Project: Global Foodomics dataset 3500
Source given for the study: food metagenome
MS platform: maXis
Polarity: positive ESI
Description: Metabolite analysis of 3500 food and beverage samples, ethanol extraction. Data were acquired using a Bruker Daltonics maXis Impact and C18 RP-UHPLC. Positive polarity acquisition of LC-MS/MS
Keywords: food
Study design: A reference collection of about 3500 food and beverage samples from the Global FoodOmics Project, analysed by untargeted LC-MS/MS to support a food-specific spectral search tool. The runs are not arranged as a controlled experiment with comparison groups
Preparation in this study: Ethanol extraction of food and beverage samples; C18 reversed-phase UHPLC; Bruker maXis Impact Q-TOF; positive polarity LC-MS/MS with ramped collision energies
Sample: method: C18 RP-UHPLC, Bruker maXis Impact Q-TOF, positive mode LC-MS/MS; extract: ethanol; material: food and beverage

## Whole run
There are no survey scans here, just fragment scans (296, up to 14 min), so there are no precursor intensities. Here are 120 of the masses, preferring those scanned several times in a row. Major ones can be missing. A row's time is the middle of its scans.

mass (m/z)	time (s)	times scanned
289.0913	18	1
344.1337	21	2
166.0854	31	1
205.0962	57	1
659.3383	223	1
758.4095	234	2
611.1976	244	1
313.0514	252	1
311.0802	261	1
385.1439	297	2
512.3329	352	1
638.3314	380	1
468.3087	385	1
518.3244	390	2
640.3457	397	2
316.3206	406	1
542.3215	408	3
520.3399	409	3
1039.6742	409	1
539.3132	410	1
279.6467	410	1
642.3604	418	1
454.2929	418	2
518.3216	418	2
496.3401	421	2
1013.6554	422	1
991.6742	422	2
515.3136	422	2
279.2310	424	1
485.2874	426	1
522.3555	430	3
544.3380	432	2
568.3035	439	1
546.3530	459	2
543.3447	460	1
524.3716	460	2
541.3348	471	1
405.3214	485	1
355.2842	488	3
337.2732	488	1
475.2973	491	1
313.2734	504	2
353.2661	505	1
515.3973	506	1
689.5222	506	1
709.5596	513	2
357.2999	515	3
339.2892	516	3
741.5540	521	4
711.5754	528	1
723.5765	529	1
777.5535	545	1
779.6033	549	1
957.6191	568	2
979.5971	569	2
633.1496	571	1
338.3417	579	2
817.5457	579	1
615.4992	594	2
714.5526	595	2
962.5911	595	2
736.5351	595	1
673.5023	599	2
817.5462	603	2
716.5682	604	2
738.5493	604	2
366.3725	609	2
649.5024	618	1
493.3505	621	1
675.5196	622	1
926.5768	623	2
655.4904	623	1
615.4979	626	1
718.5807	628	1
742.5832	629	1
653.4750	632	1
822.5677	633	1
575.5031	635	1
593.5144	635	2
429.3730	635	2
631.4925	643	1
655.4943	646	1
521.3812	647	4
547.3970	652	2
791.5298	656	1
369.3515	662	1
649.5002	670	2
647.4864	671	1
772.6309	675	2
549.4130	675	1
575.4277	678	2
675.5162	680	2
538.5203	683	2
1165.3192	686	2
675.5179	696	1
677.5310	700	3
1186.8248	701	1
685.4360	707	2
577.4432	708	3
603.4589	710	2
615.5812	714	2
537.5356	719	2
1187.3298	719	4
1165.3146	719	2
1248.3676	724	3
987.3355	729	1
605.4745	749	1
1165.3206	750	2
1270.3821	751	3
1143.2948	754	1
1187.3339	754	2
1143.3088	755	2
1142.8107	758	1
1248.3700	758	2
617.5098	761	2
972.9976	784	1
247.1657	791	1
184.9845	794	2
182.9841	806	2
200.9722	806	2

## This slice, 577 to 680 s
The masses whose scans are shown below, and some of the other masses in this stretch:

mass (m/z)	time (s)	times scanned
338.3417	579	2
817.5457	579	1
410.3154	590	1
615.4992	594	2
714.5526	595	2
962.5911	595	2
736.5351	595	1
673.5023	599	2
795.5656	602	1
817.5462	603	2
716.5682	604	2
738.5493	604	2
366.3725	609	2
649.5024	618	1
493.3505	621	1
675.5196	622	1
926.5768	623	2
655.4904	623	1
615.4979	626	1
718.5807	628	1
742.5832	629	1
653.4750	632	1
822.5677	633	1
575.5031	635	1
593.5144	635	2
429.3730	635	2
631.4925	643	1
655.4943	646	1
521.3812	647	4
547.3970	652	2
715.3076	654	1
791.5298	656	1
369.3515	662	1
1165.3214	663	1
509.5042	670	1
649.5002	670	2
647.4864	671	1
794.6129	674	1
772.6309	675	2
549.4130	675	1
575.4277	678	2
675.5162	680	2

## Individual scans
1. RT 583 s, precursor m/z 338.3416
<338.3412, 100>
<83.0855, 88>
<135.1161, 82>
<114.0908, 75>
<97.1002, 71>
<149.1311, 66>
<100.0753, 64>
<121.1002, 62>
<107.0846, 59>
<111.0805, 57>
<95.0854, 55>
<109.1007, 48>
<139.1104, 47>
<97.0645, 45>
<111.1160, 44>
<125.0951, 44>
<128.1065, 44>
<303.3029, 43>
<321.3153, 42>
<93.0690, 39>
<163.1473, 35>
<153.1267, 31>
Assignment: Likely formula C22H43NO ([M+H]+, ion C22H44NO+). Estimated probability 0.97. Likely class: Fatty Acyls.
Peaks: 83.0855: C6H11+ | 93.0690: C7H9+ | 95.0854: C7H11+ | 97.0645: C6H9O+ | 97.1002: C7H13+ | 100.0753: C5H10NO+ | 107.0846: C8H11+ | 109.1007: C8H13+ | 111.0805: C7H11O+ | 111.1160: C8H15+ | 114.0908: C6H12NO+ | 121.1002: C9H13+ | 125.0951: C8H13O+ | 128.1065: C7H14NO+ | 135.1161: C10H15+ | 139.1104: C9H15O+ | 149.1311: C11H17+ | 153.1267: C10H17O+ | 163.1473: C12H19+ | 303.3029: C22H39+ (loss of H2O + NH3) | 338.3412: C22H44NO+ (precursor)

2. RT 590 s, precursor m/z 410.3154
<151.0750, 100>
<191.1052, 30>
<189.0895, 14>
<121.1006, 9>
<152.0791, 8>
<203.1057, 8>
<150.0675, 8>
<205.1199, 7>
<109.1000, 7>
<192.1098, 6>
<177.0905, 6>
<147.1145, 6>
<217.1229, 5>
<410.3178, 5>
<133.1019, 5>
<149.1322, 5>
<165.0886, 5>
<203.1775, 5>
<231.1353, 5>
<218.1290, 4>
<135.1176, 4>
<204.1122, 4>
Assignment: Small ions: 151.0750 C9H11O2+, 121.1006 C9H13+, 109.1000 C8H13+.

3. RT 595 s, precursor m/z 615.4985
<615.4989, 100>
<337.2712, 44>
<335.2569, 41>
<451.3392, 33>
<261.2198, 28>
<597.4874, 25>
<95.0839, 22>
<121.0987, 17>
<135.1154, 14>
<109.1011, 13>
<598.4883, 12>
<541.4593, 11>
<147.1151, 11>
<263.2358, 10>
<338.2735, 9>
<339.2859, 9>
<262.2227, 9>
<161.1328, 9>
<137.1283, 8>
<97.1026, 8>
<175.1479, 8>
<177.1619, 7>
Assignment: Small ions: 147.1151 C11H15+, 135.1154 C10H15+, 109.1011 C8H13+.

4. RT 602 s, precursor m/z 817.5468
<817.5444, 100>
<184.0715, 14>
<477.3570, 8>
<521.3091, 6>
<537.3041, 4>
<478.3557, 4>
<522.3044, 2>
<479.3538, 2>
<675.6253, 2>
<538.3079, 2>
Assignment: Best ion formula, uncertain: C44H79N2NaO8P+. Another ion of the same compound would help confirm this. Estimated probability 0.81.

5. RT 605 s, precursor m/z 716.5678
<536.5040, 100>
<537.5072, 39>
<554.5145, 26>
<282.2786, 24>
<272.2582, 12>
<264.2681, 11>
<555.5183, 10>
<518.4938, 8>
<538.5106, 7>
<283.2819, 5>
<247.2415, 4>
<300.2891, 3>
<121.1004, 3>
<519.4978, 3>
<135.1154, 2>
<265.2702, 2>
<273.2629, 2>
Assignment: The ion is C40H78NO9+.

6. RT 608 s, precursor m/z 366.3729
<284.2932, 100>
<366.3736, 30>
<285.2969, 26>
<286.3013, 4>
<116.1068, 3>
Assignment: [M+H]+ of C24H47NO; probably N-cyclohexyloctadecanamide, CCCCCCCCCCCCCCCCCC(=O)NC1CCCCC1 or a near isomer. Estimated probability 0.77. Likely class: Fatty Acyls.
Peaks: 284.2932: C18H38NO+ (loss of C6H10) | 366.3736: C24H48NO+ (precursor)

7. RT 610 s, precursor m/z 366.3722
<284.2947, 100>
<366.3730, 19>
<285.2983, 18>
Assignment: The ion is C24H48NO+. This scan alone may not settle the call.

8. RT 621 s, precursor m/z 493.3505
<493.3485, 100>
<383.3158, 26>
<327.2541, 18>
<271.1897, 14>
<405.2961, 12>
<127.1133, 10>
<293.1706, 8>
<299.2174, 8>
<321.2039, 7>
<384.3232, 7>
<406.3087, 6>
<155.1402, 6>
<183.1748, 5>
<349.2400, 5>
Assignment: Best ion formula, uncertain: C27H50NaO6+. This scan alone may not settle the call.

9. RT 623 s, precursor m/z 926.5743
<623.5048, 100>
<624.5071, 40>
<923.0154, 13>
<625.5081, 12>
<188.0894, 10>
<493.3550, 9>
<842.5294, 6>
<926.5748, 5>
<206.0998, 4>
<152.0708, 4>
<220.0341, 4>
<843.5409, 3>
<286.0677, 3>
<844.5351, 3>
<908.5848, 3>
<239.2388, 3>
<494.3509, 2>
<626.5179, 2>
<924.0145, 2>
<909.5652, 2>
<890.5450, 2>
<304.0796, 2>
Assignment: Tentatively CCC=CCC=CCC=CCC=CCC=CCC=CCCC(=O)OC(COC(=O)CCCCCCCCCCCCCCC)COP(=O)(O)OCCNCC1(O)OCC(O)C(O)C1O or a related isomer (C49H84NO13P, [M+H]+). Estimated probability 0.55. Likely class: Glycerophospholipids.
Peaks: 623.5048: C34H71O9+ | 842.5294: C48H77NO9P+ | 926.5748: C49H85NO13P+ (precursor)

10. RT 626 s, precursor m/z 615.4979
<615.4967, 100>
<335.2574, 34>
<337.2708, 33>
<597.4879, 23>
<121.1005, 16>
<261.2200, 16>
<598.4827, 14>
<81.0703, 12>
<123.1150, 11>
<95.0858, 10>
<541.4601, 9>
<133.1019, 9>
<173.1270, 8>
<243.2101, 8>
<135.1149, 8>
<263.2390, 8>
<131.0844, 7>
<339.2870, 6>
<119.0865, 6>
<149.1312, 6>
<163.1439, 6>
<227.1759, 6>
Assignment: Best ion formula, uncertain: C39H67O5+.
Peaks: 81.0703: C6H9+ | 95.0858: C7H11+ | 121.1005: C9H13+ | 131.0844: C10H11+ | 149.1312: C11H17+ | 243.2101: C18H27+ | 261.2200: C18H29O+ | 335.2574: C21H35O3+ | 337.2708: C21H37O3+ | 339.2870: C21H39O3+ | 541.4601: C36H61O3+ (loss of C3H6O2) | 615.4967: C39H67O5+ (precursor)

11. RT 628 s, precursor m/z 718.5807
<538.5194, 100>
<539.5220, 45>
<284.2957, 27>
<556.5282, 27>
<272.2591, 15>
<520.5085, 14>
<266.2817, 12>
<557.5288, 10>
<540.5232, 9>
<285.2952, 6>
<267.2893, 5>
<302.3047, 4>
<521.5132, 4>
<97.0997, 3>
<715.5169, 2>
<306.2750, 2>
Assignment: The ion is C40H80NO9+.

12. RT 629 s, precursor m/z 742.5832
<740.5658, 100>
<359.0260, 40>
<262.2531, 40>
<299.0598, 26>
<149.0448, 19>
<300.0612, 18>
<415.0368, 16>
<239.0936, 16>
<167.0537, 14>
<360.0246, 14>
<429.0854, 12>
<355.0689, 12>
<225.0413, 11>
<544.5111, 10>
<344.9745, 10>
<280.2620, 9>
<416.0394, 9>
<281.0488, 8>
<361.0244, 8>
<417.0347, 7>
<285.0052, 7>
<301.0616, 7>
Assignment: The ion is C42H80NO9+. This scan alone may not settle the call.

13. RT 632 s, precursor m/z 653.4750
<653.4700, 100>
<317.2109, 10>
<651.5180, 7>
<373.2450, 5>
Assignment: Best ion formula, uncertain: C39H66NaO6+. This scan alone may not settle the call.

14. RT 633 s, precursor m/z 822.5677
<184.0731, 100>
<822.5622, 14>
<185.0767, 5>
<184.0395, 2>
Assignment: Best ion formula, uncertain: C46H81NO9P+. Another ion of the same compound would help confirm this. Estimated probability 0.73.
Peaks: 184.0731: C5H15NO4P+ | 822.5622: C46H81NO9P+ (precursor)

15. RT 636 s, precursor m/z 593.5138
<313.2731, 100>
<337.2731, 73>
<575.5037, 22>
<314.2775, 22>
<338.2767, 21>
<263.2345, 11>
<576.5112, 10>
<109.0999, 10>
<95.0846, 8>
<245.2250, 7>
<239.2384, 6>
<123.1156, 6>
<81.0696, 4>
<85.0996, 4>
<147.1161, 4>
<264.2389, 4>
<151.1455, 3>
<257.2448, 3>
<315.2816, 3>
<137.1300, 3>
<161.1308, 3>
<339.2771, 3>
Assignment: Best ion formula, uncertain: C37H69O5+.
Peaks: 81.0696: C6H9+ | 95.0846: C7H11+ | 109.0999: C8H13+ | 123.1156: C9H15+ | 245.2250: C18H29+ | 263.2345: C18H31O+ | 313.2731: C19H37O3+ | 337.2731: C21H37O3+

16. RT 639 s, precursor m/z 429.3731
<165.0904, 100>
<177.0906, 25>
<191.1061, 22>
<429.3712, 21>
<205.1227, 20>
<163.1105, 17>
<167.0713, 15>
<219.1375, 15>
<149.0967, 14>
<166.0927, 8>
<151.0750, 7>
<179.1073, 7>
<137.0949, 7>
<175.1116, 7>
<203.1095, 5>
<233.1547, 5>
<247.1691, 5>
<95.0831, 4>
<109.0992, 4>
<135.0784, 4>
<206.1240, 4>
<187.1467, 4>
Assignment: Best ion formula, uncertain: C29H49O2+. Estimated probability 0.58.
Peaks: 137.0949: C9H13O+ | 151.0750: C9H11O2+ | 163.1105: C11H15O+ | 165.0904: C10H13O2+ | 175.1116: C12H15O+ | 177.0906: C11H13O2+ | 191.1061: C12H15O2+ | 219.1375: C14H19O2+ | 247.1691: C16H23O2+ | 429.3712: C29H49O2+ (precursor)

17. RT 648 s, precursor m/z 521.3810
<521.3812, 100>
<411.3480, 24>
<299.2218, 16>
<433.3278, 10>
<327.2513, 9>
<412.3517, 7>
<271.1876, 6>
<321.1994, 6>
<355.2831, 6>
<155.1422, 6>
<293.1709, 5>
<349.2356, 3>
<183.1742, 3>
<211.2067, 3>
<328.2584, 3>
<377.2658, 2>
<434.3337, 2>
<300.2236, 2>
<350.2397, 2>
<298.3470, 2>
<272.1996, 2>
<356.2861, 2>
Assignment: The ion is C29H54NaO6+.

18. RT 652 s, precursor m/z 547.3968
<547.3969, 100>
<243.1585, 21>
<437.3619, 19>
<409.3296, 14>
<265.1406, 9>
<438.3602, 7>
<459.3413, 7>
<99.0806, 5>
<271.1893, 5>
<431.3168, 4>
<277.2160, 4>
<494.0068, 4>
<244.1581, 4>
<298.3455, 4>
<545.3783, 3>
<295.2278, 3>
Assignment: Best ion formula, uncertain: C31H56NaO6+.
Peaks: 99.0806: C6H11O+ | 243.1585: C13H23O4+ | 271.1893: C15H27O4+ | 277.2160: C18H29O2+ | 409.3296: C25H45O4+ | 437.3619: C27H49O4+ | 459.3413: C27H48NaO4+ (loss of C4H8O2) | 547.3969: C31H56NaO6+ (precursor)

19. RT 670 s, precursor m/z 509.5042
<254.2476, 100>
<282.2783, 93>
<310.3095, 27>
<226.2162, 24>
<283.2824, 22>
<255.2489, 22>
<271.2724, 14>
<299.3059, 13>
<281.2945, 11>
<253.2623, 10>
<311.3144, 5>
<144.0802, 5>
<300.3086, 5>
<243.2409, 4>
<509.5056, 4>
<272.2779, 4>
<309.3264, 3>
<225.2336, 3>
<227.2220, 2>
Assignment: Tentatively N-[2-(tetradecanoylamino)ethyl]hexadecanamide, CCCCCCCCCCCCCCCC(=O)NCCNC(=O)CCCCCCCCCCCCC or a related isomer (C32H64N2O2, [M+H]+). Estimated probability 0.50. Likely class: Fatty Acyls.
Peaks: 226.2162: C14H28NO+ | 243.2409: C14H31N2O+ | 253.2623: C16H33N2+ | 254.2476: C16H32NO+ | 271.2724: C16H35N2O+ | 281.2945: C18H37N2+ | 282.2783: C18H36NO+ | 310.3095: C20H40NO+ | 509.5056: C32H65N2O2+ (precursor)

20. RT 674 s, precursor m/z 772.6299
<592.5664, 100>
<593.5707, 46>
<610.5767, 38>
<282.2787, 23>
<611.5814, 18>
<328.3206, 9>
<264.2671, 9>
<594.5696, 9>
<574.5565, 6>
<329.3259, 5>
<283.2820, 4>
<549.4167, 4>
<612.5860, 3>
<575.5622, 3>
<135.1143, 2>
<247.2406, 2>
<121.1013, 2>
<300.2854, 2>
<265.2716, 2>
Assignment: The ion is C44H86NO9+.

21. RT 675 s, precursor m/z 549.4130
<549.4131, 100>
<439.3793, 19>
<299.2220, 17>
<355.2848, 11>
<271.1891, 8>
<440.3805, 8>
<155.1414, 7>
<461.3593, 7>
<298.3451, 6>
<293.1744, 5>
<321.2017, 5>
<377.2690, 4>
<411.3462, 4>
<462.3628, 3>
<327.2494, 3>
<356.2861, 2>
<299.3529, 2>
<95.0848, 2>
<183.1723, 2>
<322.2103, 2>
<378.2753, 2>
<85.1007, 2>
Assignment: Small ions: 95.0848 C7H11+, 85.1007 C6H13+.

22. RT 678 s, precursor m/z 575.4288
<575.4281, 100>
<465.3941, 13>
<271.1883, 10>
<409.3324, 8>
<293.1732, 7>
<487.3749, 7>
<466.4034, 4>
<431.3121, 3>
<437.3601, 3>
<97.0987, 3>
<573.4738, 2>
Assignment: The ion is C33H60NaO6+. Estimated probability 0.98. Likely class: Glycerolipids.
Peaks: 271.1883: C15H27O4+ | 293.1732: C17H25O4+ | 431.3121: C25H44NaO4+ | 437.3601: C27H49O4+ | 575.4281: C33H60NaO6+ (precursor)

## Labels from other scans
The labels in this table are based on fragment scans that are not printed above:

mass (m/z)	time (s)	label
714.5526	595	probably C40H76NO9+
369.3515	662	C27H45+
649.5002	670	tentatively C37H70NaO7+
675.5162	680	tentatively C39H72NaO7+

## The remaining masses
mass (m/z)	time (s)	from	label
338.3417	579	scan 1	probably C22H43NO [M+H]+
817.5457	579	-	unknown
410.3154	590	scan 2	unknown
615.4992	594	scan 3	unknown
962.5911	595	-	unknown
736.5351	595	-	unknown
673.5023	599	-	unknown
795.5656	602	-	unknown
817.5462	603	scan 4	tentatively C44H79N2NaO8P+
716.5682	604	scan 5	probably C40H78NO9+
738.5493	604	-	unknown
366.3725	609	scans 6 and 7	likely N-cyclohexyloctadecanamide or an isomer, C24H47NO [M+H]+, usually a lab contaminant
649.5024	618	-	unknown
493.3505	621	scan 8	tentatively C27H50NaO6+
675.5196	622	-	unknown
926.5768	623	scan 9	tentatively CCC=CCC=CCC=CCC=CCC=CCC=CCCC(=O)OC(COC(=O)CCCCCCCCCCCCCCC)COP(=O)(O)OCCNCC1(O)OCC(O)C(O)C1O or an isomer, C49H84NO13P [M+H]+
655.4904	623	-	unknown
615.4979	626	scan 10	tentatively C39H67O5+
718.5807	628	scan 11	probably C40H80NO9+
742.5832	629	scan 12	probably C42H80NO9+
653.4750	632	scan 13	tentatively C39H66NaO6+
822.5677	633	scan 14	tentatively C46H81NO9P+
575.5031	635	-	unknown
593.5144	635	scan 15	tentatively C37H69O5+
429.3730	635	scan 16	tentatively C29H49O2+
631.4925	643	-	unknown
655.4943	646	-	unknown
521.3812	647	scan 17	probably C29H54NaO6+
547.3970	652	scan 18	tentatively C31H56NaO6+
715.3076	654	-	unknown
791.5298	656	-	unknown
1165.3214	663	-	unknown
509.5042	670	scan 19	tentatively N-[2-(tetradecanoylamino)ethyl]hexadecanamide or an isomer, C32H64N2O2 [M+H]+, usually a lab contaminant
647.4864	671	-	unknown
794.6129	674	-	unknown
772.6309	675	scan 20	probably C44H86NO9+
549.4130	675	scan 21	unknown
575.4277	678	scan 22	C33H60NaO6+